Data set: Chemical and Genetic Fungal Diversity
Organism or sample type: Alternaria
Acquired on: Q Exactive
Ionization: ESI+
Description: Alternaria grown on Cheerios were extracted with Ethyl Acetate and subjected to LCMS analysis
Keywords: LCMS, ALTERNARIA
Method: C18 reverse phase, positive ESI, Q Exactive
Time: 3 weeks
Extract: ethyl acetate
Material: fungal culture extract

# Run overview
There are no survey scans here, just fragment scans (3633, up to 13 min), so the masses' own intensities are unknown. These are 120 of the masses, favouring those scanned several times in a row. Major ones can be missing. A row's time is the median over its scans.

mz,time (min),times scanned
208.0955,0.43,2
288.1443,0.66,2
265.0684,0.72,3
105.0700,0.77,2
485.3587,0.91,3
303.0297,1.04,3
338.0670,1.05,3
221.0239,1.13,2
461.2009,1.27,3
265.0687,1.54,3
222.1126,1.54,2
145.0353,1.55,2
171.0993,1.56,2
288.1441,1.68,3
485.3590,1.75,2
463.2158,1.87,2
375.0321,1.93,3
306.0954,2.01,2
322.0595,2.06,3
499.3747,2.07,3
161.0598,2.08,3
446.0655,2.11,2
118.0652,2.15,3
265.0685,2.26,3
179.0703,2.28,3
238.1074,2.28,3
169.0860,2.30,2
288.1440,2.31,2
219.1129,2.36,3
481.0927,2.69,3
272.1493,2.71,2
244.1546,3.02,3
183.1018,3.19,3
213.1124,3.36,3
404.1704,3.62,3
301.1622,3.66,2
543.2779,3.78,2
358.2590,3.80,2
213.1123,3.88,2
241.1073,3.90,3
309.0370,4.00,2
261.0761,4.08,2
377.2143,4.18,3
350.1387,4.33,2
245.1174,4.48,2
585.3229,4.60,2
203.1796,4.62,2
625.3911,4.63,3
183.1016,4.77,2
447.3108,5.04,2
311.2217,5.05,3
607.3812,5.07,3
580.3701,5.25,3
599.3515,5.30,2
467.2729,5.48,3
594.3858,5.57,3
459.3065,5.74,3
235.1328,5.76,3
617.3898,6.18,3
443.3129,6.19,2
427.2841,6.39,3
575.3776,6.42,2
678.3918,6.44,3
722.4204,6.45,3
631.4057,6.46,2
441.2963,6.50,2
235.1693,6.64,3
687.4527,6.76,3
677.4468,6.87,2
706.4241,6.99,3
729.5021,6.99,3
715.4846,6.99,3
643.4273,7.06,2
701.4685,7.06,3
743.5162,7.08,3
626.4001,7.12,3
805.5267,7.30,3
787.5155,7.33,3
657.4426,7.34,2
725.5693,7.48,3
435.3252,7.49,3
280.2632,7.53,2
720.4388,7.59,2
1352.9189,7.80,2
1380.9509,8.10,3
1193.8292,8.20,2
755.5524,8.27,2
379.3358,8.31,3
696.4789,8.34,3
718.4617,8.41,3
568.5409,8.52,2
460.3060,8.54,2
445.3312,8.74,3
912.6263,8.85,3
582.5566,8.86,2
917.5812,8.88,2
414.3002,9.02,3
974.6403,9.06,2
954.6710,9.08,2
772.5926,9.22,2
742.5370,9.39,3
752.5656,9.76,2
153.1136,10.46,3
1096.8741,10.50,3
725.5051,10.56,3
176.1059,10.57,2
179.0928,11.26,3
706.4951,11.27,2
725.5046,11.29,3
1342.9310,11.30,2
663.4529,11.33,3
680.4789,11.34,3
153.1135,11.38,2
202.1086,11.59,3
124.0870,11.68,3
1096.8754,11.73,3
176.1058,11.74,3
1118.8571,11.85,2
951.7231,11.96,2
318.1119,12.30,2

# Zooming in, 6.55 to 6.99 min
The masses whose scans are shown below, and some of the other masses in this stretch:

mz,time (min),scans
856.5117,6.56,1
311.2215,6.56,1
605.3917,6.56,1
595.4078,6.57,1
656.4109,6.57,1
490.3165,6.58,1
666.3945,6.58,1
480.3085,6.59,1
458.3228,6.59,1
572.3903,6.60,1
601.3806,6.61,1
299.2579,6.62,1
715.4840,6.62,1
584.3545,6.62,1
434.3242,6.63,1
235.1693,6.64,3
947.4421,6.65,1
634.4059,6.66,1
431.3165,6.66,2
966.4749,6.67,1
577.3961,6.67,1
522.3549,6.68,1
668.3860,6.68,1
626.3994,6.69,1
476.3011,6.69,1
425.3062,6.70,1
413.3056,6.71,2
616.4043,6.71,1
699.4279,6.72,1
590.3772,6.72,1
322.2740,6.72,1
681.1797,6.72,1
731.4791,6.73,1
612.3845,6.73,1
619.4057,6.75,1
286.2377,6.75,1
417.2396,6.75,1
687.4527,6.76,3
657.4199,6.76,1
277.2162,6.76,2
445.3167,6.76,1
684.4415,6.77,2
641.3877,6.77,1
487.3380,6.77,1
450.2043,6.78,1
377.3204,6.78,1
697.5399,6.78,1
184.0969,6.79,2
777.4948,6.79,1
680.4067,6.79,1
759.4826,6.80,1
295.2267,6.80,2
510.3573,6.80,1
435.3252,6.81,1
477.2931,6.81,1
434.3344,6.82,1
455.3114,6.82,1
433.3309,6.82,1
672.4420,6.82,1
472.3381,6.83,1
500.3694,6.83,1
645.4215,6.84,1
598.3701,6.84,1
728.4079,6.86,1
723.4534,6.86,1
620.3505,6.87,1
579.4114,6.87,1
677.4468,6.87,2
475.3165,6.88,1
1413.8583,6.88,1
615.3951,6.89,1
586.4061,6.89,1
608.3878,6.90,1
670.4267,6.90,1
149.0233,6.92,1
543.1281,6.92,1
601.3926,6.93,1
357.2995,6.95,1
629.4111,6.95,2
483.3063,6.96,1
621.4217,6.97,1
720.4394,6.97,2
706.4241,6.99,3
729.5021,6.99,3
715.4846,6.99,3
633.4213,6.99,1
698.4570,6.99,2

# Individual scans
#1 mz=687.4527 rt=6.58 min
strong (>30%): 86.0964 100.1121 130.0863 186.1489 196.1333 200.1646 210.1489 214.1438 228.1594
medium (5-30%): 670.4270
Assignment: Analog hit: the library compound | CCC(C)C1C(=O)OC(C(C)C)C(=O)N(C)C(C(C)C)C(=O)OC(C(C)C)C(=O)N(C)C(C(C)C)C(=O)OC(CC(C)C)C(=O)N1C | [M+NH4]+ | delta +1.9793 | +O -CH2. Ion C34H63N4O10+, neutral C34H59N3O10. The scaffold is a hypothesis.
Peak formulas, by exact mass: 670.4270: C34H60N3O10+ (loss of NH3); 228.1594: C12H22NO3+; 214.1438: C11H20NO3+; 210.1489: C12H20NO2+; 200.1646: C11H22NO2+; 196.1333: C11H18NO2+; 186.1489: C10H20NO2+; 100.1121: C6H14N+; 86.0964: C5H12N+

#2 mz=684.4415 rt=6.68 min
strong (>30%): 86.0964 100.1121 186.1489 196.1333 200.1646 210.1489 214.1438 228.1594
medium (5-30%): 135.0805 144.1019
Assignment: C35H62N3O10+; most likely C35H61N3O10 as [M+H]+. No structure assigned.
Peak formulas, by exact mass: 228.1594: C12H22NO3+; 214.1438: C11H20NO3+; 210.1489: C12H20NO2+; 200.1646: C11H22NO2+; 196.1333: C11H18NO2+; 186.1489: C10H20NO2+; 144.1019: C7H14NO2+; 135.0805: C9H11O+; 100.1121: C6H14N+; 86.0964: C5H12N+

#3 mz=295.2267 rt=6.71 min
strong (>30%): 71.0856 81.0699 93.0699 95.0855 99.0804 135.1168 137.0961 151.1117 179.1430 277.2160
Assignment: A weak lead: FA 18:3;O, C18H30O3, [M+H]+.
Peak formulas, by exact mass: 277.2160: C18H29O2+ (loss of H2O); 179.1430: C12H19O+; 151.1117: C10H15O+; 137.0961: C9H13O+; 135.1168: C10H15+; 99.0804: C6H11O+; 95.0855: C7H11+; 93.0699: C7H9+; 81.0699: C6H9+; 71.0856: C5H11+

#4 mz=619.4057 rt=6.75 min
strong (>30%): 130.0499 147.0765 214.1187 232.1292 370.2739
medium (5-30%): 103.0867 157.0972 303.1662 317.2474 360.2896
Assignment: C33H55N4O7+; most likely C33H54N4O7 as [M+H]+. No structure assigned.
Peak formulas, by exact mass: 370.2739: C24H36NO2+; 360.2896: C23H38NO2+; 317.2474: C21H33O2+; 303.1662: C12H23N4O5+; 232.1292: C9H18N3O4+; 214.1187: C9H16N3O3+; 157.0972: C7H13N2O2+; 147.0765: C5H11N2O3+; 130.0499: C5H8NO3+; 103.0867: C4H11N2O+

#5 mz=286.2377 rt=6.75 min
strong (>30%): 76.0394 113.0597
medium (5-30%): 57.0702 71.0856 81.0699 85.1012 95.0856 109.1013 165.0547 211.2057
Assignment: Formula C16H31NO3, ion [M+H]+. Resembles Gly-C14:0 (CCCCCCCCCCCCCC(=O)NCC(=O)O) but not peak for peak; possibly an isomer. Chain isomers are possible.
Peak formulas, by exact mass: 109.1013: C8H13+; 95.0856: C7H11+; 85.1012: C6H13+; 81.0699: C6H9+; 76.0394: C2H6NO2+; 71.0856: C5H11+; 57.0702: C4H9+

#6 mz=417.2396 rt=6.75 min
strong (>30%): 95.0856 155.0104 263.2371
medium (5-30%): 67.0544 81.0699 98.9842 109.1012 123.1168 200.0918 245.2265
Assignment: Ion formula probably C21H38O6P+.
Ranked candidates for C21H37O6P [M+H]+: 0.43 CPA(18:2(9Z,12Z)/0:0), CCCCCC=CCC=CCCCCCCCC(=O)OCC1COP(=O)(O)O1; 0.57 other
Peak formulas, by exact mass: 263.2371: C18H31O+; 245.2265: C18H29+; 155.0104: C3H8O5P+; 123.1168: C9H15+; 109.1012: C8H13+; 98.9842: H4O4P+; 95.0856: C7H11+; 81.0699: C6H9+; 67.0544: C5H7+

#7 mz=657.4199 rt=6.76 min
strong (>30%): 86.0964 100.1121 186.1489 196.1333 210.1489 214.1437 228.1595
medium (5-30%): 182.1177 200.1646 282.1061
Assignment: Small ions: 100.1121 C6H14N+, 86.0964 C5H12N+. Often a marker: 86.0964 (leucine or isoleucine immonium); isomers are possible. Formula: undetermined. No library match.

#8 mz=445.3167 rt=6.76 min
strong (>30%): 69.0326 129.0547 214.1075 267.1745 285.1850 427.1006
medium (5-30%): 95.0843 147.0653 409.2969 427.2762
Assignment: Losses from the precursor: 2 H2O to 409.2969. Small ions: 147.0653 C6H11O4+, 129.0547 C6H9O3+. Formula: undetermined. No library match.

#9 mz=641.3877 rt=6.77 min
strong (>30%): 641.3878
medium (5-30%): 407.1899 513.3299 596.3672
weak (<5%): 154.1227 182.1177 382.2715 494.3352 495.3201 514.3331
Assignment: Comes out with scan 4, and the two masses fit one molecule, C33H54N4O7, as [M+H]+ there and [M+Na]+ here. The ion is then C33H54N4NaO7+.
Peak formulas, by exact mass: 641.3878: C33H54N4NaO7+ (precursor); 596.3672: C32H51N3NaO6+ (loss of CH3NO); 494.3352: C28H45N3NaO3+; 407.1899: C17H28N4NaO6+; 182.1177: C10H16NO2+; 154.1227: C9H16NO+

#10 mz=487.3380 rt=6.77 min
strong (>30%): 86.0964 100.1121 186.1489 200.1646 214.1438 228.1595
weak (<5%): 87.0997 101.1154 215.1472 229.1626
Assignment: Ion formula probably C25H47N2O7+.
Peak formulas, by exact mass: 228.1595: C12H22NO3+; 214.1438: C11H20NO3+; 200.1646: C11H22NO2+; 186.1489: C10H20NO2+; 100.1121: C6H14N+; 86.0964: C5H12N+

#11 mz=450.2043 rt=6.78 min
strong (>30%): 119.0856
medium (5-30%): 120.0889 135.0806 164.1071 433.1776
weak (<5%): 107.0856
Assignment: C24H33ClNO5+; most likely C24H29ClO5 as [M+NH4]+. No structure assigned. This ion alone may not settle the call.
Peak formulas, by exact mass: 433.1776: C24H30ClO5+ (loss of NH3); 164.1071: C10H14NO+; 135.0806: C9H11O+; 119.0856: C9H11+

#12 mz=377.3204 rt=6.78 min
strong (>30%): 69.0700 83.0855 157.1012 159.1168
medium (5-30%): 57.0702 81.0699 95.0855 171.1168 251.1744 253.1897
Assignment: The ion is C28H41+.
Ranked candidates for C28H44O2 [M+H-2H2O]+: 0.06 CC1=C(C=CC2=CCCC3(C)C2CCC3C(C)C=CC(C)C(C)C)CC(O)CC1O; 0.05 CC(C)C(C)C=CC(C)C1CCC2C3=C(CCC21C)C1(C)CCC(O)CC1(O)C=C3 (in silico); 0.89 other
Peak formulas, by exact mass: 171.1168: C13H15+; 159.1168: C12H15+; 157.1012: C12H13+; 95.0855: C7H11+; 83.0855: C6H11+; 81.0699: C6H9+; 69.0700: C5H9+; 57.0702: C4H9+

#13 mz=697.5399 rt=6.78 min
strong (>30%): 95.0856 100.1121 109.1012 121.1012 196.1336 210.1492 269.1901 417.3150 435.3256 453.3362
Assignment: Small ions: 121.1012 C9H13+, 109.1012 C8H13+, 100.1121 C6H14N+, 95.0856 C7H11+. Formula: undetermined. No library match.

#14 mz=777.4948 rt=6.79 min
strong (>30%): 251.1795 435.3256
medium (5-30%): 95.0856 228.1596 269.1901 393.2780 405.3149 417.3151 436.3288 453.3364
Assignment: Small ions: 95.0856 C7H11+. Formula: undetermined. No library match.

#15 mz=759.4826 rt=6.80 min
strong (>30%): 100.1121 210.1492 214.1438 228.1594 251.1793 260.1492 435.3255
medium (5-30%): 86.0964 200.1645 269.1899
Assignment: Small ions: 100.1121 C6H14N+, 86.0964 C5H12N+. Often a marker: 86.0964 (leucine or isoleucine immonium); isomers are possible. Formula: undetermined. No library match.

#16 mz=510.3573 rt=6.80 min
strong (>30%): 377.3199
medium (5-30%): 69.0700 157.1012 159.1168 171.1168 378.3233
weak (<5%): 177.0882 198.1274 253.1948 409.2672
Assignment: Ion formula probably C32H48NO4+.
Peak formulas, by exact mass: 377.3199: C28H41+; 171.1168: C13H15+; 159.1168: C12H15+; 157.1012: C12H13+; 69.0700: C5H9+

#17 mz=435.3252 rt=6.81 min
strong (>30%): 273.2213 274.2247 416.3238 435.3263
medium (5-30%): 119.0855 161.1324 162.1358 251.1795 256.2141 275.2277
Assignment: Ion formula probably C30H43O2+. Much of the strong signal is not assigned to this ion.

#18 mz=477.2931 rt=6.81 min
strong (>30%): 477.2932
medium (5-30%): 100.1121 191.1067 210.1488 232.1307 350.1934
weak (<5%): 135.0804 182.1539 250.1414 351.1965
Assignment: C24H42N2NaO6+; most likely C24H42N2O6 as [M+Na]+. No structure assigned.
Ranked candidates for C24H42N2O6 [M+Na]+: 0.11 CCC(C)C1C(=O)OC(C(C)C)C(=O)N(C)C(C(C)CC)C(=O)OC(C(C)C)C(=O)N1C; 0.89 other
Peak formulas, by exact mass: 477.2932: C24H42N2NaO6+ (precursor); 350.1934: C17H29NNaO5+; 250.1414: C12H21NNaO3+; 232.1307: C12H19NNaO2+; 210.1488: C12H20NO2+; 191.1067: C12H15O2+; 182.1539: C11H20NO+; 135.0804: C9H11O+; 100.1121: C6H14N+

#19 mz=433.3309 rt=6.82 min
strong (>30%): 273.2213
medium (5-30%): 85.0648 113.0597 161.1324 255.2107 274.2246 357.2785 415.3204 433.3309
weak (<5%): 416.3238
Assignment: [M+H]+ of C27H44O4; a weak lead is Barbourgenin, CC1C2C(CC3C4CCC5CC(O)CCC5(C)C4CCC32C)OC12CCC(CO)CO2 or something close to it.
Ranked candidates for C27H44O4 [M+H]+: 0.05 Barbourgenin, CC1C2C(CC3C4CCC5CC(O)CCC5(C)C4CCC32C)OC12CCC(CO)CO2; 0.05 CC1C2C(CC3C4CCC5CC(O)CCC5(C)C4CCC32C)OC12CCC(C)(O)CO2; 0.04 CC1COC2(OC3CC4C5CCC6CC(O)CCC6(C)C5CCC4(C)C3C2C)C(O)C1; 0.03 CC1COC(C2(O)OC3CC4C5CCC6CC(O)CCC6(C)C5CCC4(C)C3C2C)C1; 0.83 other
Peak formulas, by exact mass: 433.3309: C27H45O4+ (precursor); 415.3204: C27H43O3+ (loss of H2O); 357.2785: C24H37O2+ (loss of C3H8O2); 273.2213: C19H29O+; 255.2107: C19H27+; 161.1324: C12H17+; 113.0597: C6H9O2+; 85.0648: C5H9O+

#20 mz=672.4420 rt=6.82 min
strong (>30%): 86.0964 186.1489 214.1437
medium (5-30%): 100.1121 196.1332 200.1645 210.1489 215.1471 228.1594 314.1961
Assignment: C34H62N3O10+; most likely C34H61N3O10 as [M+H]+. No structure assigned. Class: Peptidomimetics.
Ranked candidates for C34H61N3O10 [M+H]+: 0.09 CCC(C)C(C(=O)OC(C(=O)N(C)C(C(=O)OC(C(=O)N(C)C(C(=O)O)C(C)C)C(C)C)C(C)C)C(C)C)N(C)C(=O)C(O)C(C)C (in silico); 0.06 CC(C)CC(C(=O)OC(C(=O)N(C)C(C(=O)O)C(C)C)C(C)C)N(C)C(=O)C(OC(=O)C(C(C)C)N(C)C(=O)C(O)C(C)C)C(C)C (in silico); 0.85 other
Peak formulas, by exact mass: 314.1961: C16H28NO5+; 228.1594: C12H22NO3+; 214.1437: C11H20NO3+; 210.1489: C12H20NO2+; 200.1645: C11H22NO2+; 196.1332: C11H18NO2+; 186.1489: C10H20NO2+; 100.1121: C6H14N+; 86.0964: C5H12N+

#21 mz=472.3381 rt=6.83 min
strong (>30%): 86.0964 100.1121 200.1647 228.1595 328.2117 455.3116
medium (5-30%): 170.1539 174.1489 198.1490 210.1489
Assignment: Comes out with scan 18, and together they fit one molecule, C24H42N2O6, as [M+Na]+ there and [M+NH4]+ here. That would make the ion C24H46N3O6+.
Peak formulas, by exact mass: 455.3116: C24H43N2O6+ (loss of NH3); 328.2117: C17H30NO5+; 228.1595: C12H22NO3+; 210.1489: C12H20NO2+; 200.1647: C11H22NO2+; 198.1490: C11H20NO2+; 174.1489: C9H20NO2+; 170.1539: C10H20NO+; 100.1121: C6H14N+; 86.0964: C5H12N+

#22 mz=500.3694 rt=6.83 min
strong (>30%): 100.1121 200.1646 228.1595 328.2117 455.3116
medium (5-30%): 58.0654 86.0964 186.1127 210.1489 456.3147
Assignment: Losses from the precursor: C2H7N to 455.3116. Small ions: 100.1121 C6H14N+, 86.0964 C5H12N+, 58.0654 C3H8N+. Often a marker: 86.0964 (leucine or isoleucine immonium); isomers are possible. Ranked ion formulas (unconfirmed): C26H50N3O6+, score 0.26. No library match.

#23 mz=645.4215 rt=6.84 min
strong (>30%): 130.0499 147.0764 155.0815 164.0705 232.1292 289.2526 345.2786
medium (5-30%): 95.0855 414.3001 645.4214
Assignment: C35H57N4O7+; most likely C35H56N4O7 as [M+H]+. No structure assigned.
Ranked candidates for C35H56N4O7 [M+H]+: 0.18 C=C1NC(=O)C(C)C(CCC(C)C(=O)C=CC(C)=CCCC(C)CCCCC)OC(=O)C(CCC(N)=O)NC(=O)C(C)CNC1=O (in silico); 0.82 other
Peak formulas, by exact mass: 645.4214: C35H57N4O7+ (precursor); 414.3001: C26H40NO3+; 345.2786: C23H37O2+; 289.2526: C20H33O+; 232.1292: C9H18N3O4+; 164.0705: C9H10NO2+; 155.0815: C7H11N2O2+; 147.0764: C5H11N2O3+; 130.0499: C5H8NO3+; 95.0855: C7H11+

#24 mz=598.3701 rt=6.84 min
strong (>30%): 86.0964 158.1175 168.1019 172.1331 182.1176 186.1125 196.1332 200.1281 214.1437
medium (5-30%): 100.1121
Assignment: C30H52N3O9+; most likely C30H51N3O9 as [M+H]+. No structure assigned.
Peak formulas, by exact mass: 214.1437: C11H20NO3+; 200.1281: C10H18NO3+; 196.1332: C11H18NO2+; 186.1125: C9H16NO3+; 182.1176: C10H16NO2+; 172.1331: C9H18NO2+; 168.1019: C9H14NO2+; 158.1175: C8H16NO2+; 100.1121: C6H14N+; 86.0964: C5H12N+

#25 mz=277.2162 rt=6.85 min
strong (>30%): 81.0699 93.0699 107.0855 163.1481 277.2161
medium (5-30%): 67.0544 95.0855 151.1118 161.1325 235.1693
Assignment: The ion is C18H29O2+.
Peak formulas, by exact mass: 277.2161: C18H29O2+ (precursor); 235.1693: C15H23O2+ (loss of C3H6); 163.1481: C12H19+; 161.1325: C12H17+; 151.1118: C10H15O+; 107.0855: C8H11+; 95.0855: C7H11+; 93.0699: C7H9+; 81.0699: C6H9+; 67.0544: C5H7+

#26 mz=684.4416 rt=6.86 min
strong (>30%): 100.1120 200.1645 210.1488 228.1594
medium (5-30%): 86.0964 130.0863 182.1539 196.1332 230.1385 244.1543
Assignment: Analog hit: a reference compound | CCC(C)C1C(=O)OC(C(C)C)C(=O)N(C)C(C(C)C)C(=O)OC(C(C)C)C(=O)N(C)C(C(C)C)C(=O)OC(CC(C)C)C(=O)N1C | [M+H]+ | delta +15.9949 | +O. Formula C35H61N3O10, [M+H]+. Reads as an extra oxygen (hydroxylated or oxidized form). The formula is firmer than the structure.
Peak formulas, by exact mass: 244.1543: C12H22NO4+; 230.1385: C11H20NO4+; 228.1594: C12H22NO3+; 210.1488: C12H20NO2+; 200.1645: C11H22NO2+; 196.1332: C11H18NO2+; 182.1539: C11H20NO+; 100.1120: C6H14N+; 86.0964: C5H12N+

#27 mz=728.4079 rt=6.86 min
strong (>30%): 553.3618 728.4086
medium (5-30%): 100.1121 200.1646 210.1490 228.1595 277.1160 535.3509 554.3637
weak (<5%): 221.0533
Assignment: Small ions: 100.1121 C6H14N+. Formula: undetermined. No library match.

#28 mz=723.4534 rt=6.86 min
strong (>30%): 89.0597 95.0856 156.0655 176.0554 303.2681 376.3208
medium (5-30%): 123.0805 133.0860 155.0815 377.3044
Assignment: Ion formula probably C35H64N4NaO10+. This ion alone may not settle the call.
Peak formulas, by exact mass: 377.3044: C24H41O3+; 376.3208: C24H42NO2+; 303.2681: C21H35O+; 176.0554: C6H10NO5+; 156.0655: C7H10NO3+; 155.0815: C7H11N2O2+; 123.0805: C8H11O+; 95.0856: C7H11+

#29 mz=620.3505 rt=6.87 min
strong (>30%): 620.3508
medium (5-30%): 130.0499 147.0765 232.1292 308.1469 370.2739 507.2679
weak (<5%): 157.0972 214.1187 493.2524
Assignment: Comes out with scan 24, and together they fit one molecule, C30H51N3O9, as [M+H]+ there and [M+Na]+ here. The ion is then C30H51N3NaO9+.
Peak formulas, by exact mass: 620.3508: C30H51N3NaO9+ (precursor); 370.2739: C24H36NO2+; 308.1469: C14H23NNaO5+; 232.1292: C9H18N3O4+; 214.1187: C9H16N3O3+; 157.0972: C7H13N2O2+; 147.0765: C5H11N2O3+; 130.0499: C5H8NO3+

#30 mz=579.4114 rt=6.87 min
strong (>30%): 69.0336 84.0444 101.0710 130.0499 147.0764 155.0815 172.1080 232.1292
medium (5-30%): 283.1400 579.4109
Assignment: C31H55N4O6+; most likely C31H54N4O6 as [M+H]+. No structure assigned.
Peak formulas, by exact mass: 579.4109: C31H55N4O6+ (precursor); 283.1400: C12H19N4O4+; 232.1292: C9H18N3O4+; 172.1080: C7H14N3O2+; 155.0815: C7H11N2O2+; 147.0764: C5H11N2O3+; 130.0499: C5H8NO3+; 101.0710: C4H9N2O+; 84.0444: C4H6NO+; 69.0336: C4H5O+

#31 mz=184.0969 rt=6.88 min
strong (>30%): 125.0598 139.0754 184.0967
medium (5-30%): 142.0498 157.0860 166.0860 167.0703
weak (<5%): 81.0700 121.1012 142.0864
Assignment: C9H14NO3+; most likely C9H13NO3 as [M+H]+. No structure assigned.
Ranked candidates for C9H13NO3 [M+H]+: 0.15 3-Aipta, CC(=O)C1=C(O)C(C(C)C)NC1=O; 0.85 other
Peak formulas, by exact mass: 184.0967: C9H14NO3+ (precursor); 167.0703: C9H11O3+ (loss of NH3); 166.0860: C9H12NO2+ (loss of H2O); 157.0860: C8H13O3+ (loss of HCN); 142.0864: C7H12NO2+ (loss of C2H2O); 142.0498: C6H8NO3+ (loss of C3H6); 139.0754: C8H11O2+ (loss of CH3NO); 125.0598: C7H9O2+ (loss of C2H5NO); 81.0700: C6H9+

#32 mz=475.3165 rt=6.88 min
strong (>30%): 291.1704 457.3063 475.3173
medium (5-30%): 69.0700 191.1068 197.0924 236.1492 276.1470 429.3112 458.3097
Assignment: The ion is C27H43N2O5+.
Peak formulas, by exact mass: 475.3173: C27H43N2O5+ (precursor); 457.3063: C27H41N2O4+ (loss of H2O); 429.3112: C26H41N2O3+ (loss of CH2O2); 291.1704: C16H23N2O3+; 276.1470: C15H20N2O3+•; 236.1492: C10H22NO5+; 197.0924: C9H13N2O3+; 191.1068: C12H15O2+; 69.0700: C5H9+

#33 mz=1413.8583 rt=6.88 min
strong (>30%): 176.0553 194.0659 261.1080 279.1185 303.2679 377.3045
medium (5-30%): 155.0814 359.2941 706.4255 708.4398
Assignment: Small ions: 155.0814 C7H11N2O2+. Formula: undetermined. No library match.

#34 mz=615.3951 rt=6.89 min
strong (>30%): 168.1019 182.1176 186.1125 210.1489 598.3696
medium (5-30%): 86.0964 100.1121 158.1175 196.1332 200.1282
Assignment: Appears at about the same time as scan 24, and together they fit one molecule, C30H51N3O9, as [M+H]+ there and [M+NH4]+ here. The ion is then C30H55N4O9+.
Peak formulas, by exact mass: 598.3696: C30H52N3O9+ (loss of NH3); 210.1489: C12H20NO2+; 200.1282: C10H18NO3+; 196.1332: C11H18NO2+; 186.1125: C9H16NO3+; 182.1176: C10H16NO2+; 168.1019: C9H14NO2+; 158.1175: C8H16NO2+; 100.1121: C6H14N+; 86.0964: C5H12N+

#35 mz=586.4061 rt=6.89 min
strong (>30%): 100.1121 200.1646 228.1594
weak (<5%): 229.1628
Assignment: The ion is C30H56N3O8+.
Peak formulas, by exact mass: 228.1594: C12H22NO3+; 200.1646: C11H22NO2+; 100.1121: C6H14N+

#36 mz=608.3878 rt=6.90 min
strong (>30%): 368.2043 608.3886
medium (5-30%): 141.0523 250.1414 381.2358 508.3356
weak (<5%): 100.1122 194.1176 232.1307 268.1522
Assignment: The ion is C30H55N3NaO8+. This ion alone may not settle the call.
Peak formulas, by exact mass: 608.3886: C30H55N3NaO8+ (precursor); 508.3356: C25H47N3NaO6+; 381.2358: C18H34N2NaO5+; 268.1522: C12H23NNaO4+; 250.1414: C12H21NNaO3+; 232.1307: C12H19NNaO2+; 194.1176: C11H16NO2+; 141.0523: C5H10NaO3+; 100.1122: C6H14N+

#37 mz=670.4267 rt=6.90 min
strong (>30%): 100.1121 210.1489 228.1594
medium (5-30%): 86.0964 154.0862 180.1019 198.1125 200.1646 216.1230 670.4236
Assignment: [M+H]+ of C34H59N3O10; a weak lead is CCC(C)C1C(=O)OC(C(C)C)C(=O)N(C)C(C(C)CC)C(=O)OC(C(C)C)C(=O)N(C)C(C(C)O)C(=O)OC(C(C)C)C(=O)N1C or something close to it.
Ranked candidates for C34H59N3O10 [M+H]+: 0.32 CCC(C)C1C(=O)OC(C(C)C)C(=O)N(C)C(C(C)CC)C(=O)OC(C(C)C)C(=O)N(C)C(C(C)O)C(=O)OC(C(C)C)C(=O)N1C; 0.68 other
Peak formulas, by exact mass: 670.4236: C34H60N3O10+ (precursor); 228.1594: C12H22NO3+; 216.1230: C10H18NO4+; 210.1489: C12H20NO2+; 200.1646: C11H22NO2+; 198.1125: C10H16NO3+; 180.1019: C10H14NO2+; 154.0862: C8H12NO2+; 100.1121: C6H14N+; 86.0964: C5H12N+

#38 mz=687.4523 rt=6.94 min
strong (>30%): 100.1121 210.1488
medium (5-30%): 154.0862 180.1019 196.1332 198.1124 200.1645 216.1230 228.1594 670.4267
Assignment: [M+NH4]+ of C34H59N3O10; a weak lead is CCC(C)C1C(=O)OC(C(C)C)C(=O)N(C)C(C(C)CC)C(=O)OC(C(C)C)C(=O)N(C)C(C(C)O)C(=O)OC(C(C)C)C(=O)N1C or something close to it.
Ranked candidates for C34H59N3O10 [M+NH4]+: 0.19 CCC(C)C1C(=O)OC(C(C)C)C(=O)N(C)C(C(C)CC)C(=O)OC(C(C)C)C(=O)N(C)C(C(C)O)C(=O)OC(C(C)C)C(=O)N1C; 0.81 other
Peak formulas, by exact mass: 670.4267: C34H60N3O10+ (loss of NH3); 228.1594: C12H22NO3+; 216.1230: C10H18NO4+; 210.1488: C12H20NO2+; 200.1645: C11H22NO2+; 198.1124: C10H16NO3+; 196.1332: C11H18NO2+; 180.1019: C10H14NO2+; 154.0862: C8H12NO2+; 100.1121: C6H14N+

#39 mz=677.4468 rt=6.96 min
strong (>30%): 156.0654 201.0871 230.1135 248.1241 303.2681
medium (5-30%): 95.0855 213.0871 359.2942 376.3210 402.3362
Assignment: Small ions: 156.0654 C7H10NO3+, 95.0855 C7H11+. Ranked ion formulas (unconfirmed): C36H61N4O8+, score 0.16. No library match.

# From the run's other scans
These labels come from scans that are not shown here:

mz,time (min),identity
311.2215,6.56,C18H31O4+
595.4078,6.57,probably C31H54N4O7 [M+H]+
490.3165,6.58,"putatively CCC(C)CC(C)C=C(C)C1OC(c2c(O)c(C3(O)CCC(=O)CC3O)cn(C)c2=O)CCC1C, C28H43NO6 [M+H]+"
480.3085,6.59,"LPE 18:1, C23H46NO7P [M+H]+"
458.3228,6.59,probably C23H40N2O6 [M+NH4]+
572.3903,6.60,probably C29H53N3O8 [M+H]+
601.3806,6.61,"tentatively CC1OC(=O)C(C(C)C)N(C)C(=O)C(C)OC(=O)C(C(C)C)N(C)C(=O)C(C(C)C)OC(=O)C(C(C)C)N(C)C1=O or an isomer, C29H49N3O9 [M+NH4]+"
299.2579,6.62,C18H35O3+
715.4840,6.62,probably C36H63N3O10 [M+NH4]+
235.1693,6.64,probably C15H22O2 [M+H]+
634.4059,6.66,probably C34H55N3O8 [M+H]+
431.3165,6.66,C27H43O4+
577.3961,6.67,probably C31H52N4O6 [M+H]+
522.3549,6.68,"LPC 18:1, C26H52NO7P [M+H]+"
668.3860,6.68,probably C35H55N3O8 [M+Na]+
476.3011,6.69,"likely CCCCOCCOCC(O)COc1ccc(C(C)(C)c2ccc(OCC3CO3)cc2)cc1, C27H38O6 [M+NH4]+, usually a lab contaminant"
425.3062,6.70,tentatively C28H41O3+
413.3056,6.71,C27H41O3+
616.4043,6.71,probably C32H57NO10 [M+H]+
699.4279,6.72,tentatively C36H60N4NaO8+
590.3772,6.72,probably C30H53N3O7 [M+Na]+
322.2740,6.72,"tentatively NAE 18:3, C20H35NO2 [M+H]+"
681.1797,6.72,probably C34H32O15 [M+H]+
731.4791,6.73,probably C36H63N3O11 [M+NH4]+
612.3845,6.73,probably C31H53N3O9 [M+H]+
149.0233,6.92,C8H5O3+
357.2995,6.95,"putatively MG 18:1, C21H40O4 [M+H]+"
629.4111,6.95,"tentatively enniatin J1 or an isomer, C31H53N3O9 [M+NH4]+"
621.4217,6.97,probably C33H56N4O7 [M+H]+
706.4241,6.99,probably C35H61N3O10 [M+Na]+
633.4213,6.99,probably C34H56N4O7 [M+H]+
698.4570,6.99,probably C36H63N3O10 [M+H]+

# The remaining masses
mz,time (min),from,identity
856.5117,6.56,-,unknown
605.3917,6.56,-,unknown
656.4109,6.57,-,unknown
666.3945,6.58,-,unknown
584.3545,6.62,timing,probably [M+H]+ of the molecule that gives 601.3806 (C29H49N3O9)
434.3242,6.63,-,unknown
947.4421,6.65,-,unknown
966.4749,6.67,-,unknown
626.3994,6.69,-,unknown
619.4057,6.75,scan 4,probably C33H54N4O7 [M+H]+
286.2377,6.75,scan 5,"tentatively Gly-C14:0 or an isomer, C16H31NO3 [M+H]+"
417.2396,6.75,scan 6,tentatively C21H38O6P+
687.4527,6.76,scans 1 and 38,"tentatively CCC(C)C1C(=O)OC(C(C)C)C(=O)N(C)C(C(C)CC)C(=O)OC(C(C)C)C(=O)N(C)C(C(C)O)C(=O)OC(C(C)C)C(=O)N1C or an isomer, C34H59N3O10 [M+NH4]+"
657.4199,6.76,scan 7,unknown
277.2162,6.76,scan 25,C18H29O2+
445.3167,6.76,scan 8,unknown
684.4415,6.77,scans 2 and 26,probably C35H61N3O10 [M+H]+
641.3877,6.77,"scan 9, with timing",probably [M+Na]+ of the molecule that gives 619.4057 (C33H54N4O7)
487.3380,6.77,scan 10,tentatively C25H47N2O7+
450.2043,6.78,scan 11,probably C24H29ClO5 [M+NH4]+
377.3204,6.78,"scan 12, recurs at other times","C28H41+ (perhaps background, or a peak's tail)"
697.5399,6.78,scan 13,unknown
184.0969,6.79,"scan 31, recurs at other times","probably C9H13NO3 [M+H]+ (perhaps background, or a peak's tail)"
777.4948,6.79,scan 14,unknown
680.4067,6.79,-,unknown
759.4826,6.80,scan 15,unknown
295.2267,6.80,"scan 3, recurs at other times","tentatively FA 18:3;O, C18H30O3 [M+H]+ (perhaps background, or a peak's tail)"
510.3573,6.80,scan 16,tentatively C32H48NO4+
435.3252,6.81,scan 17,tentatively C30H43O2+ (the spectrum may be mixed)
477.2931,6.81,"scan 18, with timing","probably C24H42N2O6 [M+Na]+, though it may just be [M+2Na-H]+ of the molecule that gives 433.3309 (tentatively Barbourgenin or an isomer)"
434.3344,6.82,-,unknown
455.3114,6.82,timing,probably [M+Na]+ of the molecule that gives 433.3309 (tentatively Barbourgenin or an isomer)
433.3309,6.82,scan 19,"tentatively Barbourgenin or an isomer, C27H44O4 [M+H]+"
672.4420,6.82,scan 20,probably C34H61N3O10 [M+H]+
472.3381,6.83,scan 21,C24H46N3O6+
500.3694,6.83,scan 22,unknown
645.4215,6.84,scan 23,probably C35H56N4O7 [M+H]+
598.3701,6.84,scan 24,probably C30H51N3O9 [M+H]+
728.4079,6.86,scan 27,unknown
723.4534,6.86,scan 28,tentatively C35H64N4NaO10+
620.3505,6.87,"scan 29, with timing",probably [M+Na]+ of the molecule that gives 598.3701 (C30H51N3O9)
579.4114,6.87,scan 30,probably C31H54N4O6 [M+H]+
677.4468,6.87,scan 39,unknown
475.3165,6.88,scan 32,C27H43N2O5+
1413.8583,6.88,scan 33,unknown
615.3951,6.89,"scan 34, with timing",probably [M+NH4]+ of the molecule that gives 598.3701 (C30H51N3O9)
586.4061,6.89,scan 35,C30H56N3O8+
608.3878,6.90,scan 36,probably C30H55N3NaO8+
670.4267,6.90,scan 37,"tentatively CCC(C)C1C(=O)OC(C(C)C)C(=O)N(C)C(C(C)CC)C(=O)OC(C(C)C)C(=O)N(C)C(C(C)O)C(=O)OC(C(C)C)C(=O)N1C or an isomer, C34H59N3O10 [M+H]+"
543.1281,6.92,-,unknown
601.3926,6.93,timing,probably [M+Na]+ of the molecule that gives 579.4114 (C31H54N4O6)
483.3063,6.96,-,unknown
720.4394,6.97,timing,probably [M+Na]+ of the molecule that gives 698.4570 (C36H63N3O10)
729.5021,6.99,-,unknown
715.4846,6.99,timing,probably [M+NH4]+ of the molecule that gives 698.4570 (C36H63N3O10)

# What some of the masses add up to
- At 6.61 min, 2 masses probably come from one molecule, tentatively CC1OC(=O)C(C(C)C)N(C)C(=O)C(C)OC(=O)C(C(C)C)N(C)C(=O)C(C(C)C)OC(=O)C(C(C)C)N(C)C1=O or an isomer (C29H49N3O9): 601.3806 [M+NH4]+ and 584.3545 [M+H]+.
- At 6.75 min, 2 masses probably come from one molecule, C33H54N4O7: 619.4057 [M+H]+ and 641.3877 [M+Na]+.
- At 6.82 min, 2 masses probably come from one molecule, tentatively Barbourgenin or an isomer (C27H44O4): 433.3309 [M+H]+ and 455.3114 [M+Na]+.
- At 6.84 min, 3 masses probably come from one molecule, C30H51N3O9: 598.3701 [M+H]+, 620.3505 [M+Na]+ and 615.3951 [M+NH4]+.
- At 6.87 min, 2 masses probably come from one molecule, C31H54N4O6: 579.4114 [M+H]+ and 601.3926 [M+Na]+.
- At 6.99 min, 3 masses probably come from one molecule, C36H63N3O10: 698.4570 [M+H]+, 720.4394 [M+Na]+ and 715.4846 [M+NH4]+.